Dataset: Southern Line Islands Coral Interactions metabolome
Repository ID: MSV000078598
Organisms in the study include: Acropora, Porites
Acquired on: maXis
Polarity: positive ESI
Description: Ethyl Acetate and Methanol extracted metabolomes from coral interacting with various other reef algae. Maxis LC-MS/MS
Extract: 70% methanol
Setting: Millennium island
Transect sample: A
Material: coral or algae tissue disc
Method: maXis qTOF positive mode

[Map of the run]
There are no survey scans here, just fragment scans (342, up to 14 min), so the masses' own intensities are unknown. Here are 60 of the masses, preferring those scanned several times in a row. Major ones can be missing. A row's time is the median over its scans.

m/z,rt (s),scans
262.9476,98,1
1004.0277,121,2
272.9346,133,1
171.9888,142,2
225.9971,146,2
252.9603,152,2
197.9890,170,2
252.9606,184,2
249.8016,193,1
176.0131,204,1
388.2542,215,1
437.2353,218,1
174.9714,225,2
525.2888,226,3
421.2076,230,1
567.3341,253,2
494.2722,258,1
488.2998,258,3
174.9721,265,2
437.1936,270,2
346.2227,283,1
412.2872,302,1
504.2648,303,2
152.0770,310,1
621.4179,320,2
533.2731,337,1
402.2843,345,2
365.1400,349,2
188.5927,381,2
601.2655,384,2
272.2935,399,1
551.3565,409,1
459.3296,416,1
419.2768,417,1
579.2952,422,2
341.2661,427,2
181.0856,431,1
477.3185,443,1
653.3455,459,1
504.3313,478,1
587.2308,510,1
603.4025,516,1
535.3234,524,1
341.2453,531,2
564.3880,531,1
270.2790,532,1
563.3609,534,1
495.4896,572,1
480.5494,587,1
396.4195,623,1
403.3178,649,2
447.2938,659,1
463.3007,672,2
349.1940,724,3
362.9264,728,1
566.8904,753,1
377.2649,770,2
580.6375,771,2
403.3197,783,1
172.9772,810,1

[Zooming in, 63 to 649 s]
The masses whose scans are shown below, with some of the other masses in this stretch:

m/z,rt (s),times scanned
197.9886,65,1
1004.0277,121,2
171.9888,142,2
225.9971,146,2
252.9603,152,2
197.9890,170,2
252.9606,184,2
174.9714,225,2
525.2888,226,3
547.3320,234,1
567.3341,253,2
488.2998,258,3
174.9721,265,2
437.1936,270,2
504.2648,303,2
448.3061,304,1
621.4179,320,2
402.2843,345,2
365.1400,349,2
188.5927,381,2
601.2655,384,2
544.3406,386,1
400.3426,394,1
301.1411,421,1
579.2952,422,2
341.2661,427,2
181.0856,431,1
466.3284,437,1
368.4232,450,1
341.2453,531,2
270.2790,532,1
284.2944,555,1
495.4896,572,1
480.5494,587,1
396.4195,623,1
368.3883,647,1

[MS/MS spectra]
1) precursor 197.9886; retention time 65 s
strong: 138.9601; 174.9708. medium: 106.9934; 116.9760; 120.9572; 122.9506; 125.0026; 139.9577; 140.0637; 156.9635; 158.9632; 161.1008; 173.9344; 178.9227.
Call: Reads as inorganic or metal-containing ion. This scan alone may not settle the call. (p = 0.69)

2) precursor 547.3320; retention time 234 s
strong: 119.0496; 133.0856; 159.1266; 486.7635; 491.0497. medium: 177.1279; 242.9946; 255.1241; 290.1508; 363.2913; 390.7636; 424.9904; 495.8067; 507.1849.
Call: [M+H]+ of C24H50O13, probably dodecaethylene glycol, OCCOCCOCCOCCOCCOCCOCCOCCOCCOCCOCCOCCO. Some main peaks are unassigned, so the spectrum may be mixed.

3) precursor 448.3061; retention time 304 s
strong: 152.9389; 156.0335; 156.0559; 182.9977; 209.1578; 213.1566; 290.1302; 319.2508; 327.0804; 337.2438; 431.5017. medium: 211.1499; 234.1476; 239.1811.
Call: Best ion formula, uncertain: C26H42NO5+. This scan alone may not settle the call. Some main peaks are unassigned, so the spectrum may be mixed.

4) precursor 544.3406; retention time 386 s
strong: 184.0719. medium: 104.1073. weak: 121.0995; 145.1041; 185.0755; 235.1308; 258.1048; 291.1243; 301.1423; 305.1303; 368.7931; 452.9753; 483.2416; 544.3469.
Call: Ion formula C28H51NO7P+; adduct and structure open. (p = 0.94). Class: Glycerophospholipids.
Peaks: 301.1423 C11H26O7P+; 235.1308 C14H19O3+; 184.0719 C5H15NO4P+; 121.0995 C9H13+; 104.1073 C5H14NO+

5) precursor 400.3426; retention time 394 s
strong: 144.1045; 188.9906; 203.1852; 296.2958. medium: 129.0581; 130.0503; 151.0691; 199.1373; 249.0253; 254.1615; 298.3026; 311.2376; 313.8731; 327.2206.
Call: Best ion formula, uncertain: C23H46NO4+. Some main peaks are unassigned, so the spectrum may be mixed.

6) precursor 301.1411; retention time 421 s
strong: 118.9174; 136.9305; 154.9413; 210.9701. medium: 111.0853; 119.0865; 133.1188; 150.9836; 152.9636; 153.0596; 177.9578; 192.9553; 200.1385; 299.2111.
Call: Best ion formula, uncertain: C16H22NaO4+. This ion alone may not settle the call. Some main peaks are unassigned, so the spectrum may be mixed.

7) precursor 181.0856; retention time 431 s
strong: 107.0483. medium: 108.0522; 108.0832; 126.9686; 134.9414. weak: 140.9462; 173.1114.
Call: Ion C10H13O3+, likely [M+H]+ of C10H12O3; structure open. Some main peaks are unassigned, so the spectrum may be mixed.

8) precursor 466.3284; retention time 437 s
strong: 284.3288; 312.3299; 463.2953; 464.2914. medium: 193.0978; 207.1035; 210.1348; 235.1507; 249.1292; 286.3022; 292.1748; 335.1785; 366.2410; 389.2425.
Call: Best ion formula, uncertain: C23H49NO6P+. This scan alone may not settle the call. Some main peaks are unassigned, so the spectrum may be mixed.

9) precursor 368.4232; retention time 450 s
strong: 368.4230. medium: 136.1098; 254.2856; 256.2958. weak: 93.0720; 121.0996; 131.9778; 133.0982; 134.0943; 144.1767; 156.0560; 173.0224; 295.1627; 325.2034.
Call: Best ion formula, uncertain: C25H54N+.

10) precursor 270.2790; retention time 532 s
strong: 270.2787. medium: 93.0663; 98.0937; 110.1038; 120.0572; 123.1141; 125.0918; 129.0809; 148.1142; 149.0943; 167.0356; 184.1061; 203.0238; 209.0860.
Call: Best ion formula, uncertain: C17H36NO+. This scan alone may not settle the call. Some main peaks are unassigned, so the spectrum may be mixed.

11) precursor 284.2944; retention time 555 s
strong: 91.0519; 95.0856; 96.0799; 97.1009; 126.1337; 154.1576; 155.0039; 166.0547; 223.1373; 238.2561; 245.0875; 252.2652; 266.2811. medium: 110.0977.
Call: Best ion formula, uncertain: C18H38NO+. Some main peaks are unassigned, so the spectrum may be mixed.

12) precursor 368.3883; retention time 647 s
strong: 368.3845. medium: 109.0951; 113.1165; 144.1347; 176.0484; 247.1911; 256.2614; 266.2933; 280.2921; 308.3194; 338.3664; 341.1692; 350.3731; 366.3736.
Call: Best ion formula, uncertain: C24H50NO+.

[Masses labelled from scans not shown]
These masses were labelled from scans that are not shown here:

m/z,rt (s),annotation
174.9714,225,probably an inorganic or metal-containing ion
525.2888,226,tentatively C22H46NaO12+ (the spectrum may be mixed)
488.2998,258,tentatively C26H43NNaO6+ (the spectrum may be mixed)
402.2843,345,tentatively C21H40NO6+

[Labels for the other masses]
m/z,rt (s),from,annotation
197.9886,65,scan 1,probably an inorganic or metal-containing ion
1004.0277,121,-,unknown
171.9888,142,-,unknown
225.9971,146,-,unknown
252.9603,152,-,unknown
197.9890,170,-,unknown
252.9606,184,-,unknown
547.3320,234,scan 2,"likely dodecaethylene glycol, C24H50O13 [M+H]+ (the spectrum may be mixed), usually a lab contaminant"
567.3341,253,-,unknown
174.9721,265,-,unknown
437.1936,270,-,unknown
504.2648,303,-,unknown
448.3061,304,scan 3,tentatively C26H42NO5+ (the spectrum may be mixed)
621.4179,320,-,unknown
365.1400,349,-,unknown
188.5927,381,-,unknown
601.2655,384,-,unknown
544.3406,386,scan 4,C28H51NO7P+
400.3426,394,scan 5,tentatively C23H46NO4+ (the spectrum may be mixed)
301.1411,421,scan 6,tentatively C16H22NaO4+ (the spectrum may be mixed)
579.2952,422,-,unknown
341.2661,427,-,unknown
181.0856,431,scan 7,probably C10H12O3 [M+H]+ (the spectrum may be mixed)
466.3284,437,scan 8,tentatively C23H49NO6P+ (the spectrum may be mixed)
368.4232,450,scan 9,tentatively C25H54N+
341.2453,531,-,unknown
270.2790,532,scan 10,tentatively C17H36NO+ (the spectrum may be mixed)
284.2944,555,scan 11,tentatively C18H38NO+ (the spectrum may be mixed)
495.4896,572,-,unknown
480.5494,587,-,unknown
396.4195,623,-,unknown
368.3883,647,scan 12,tentatively C24H50NO+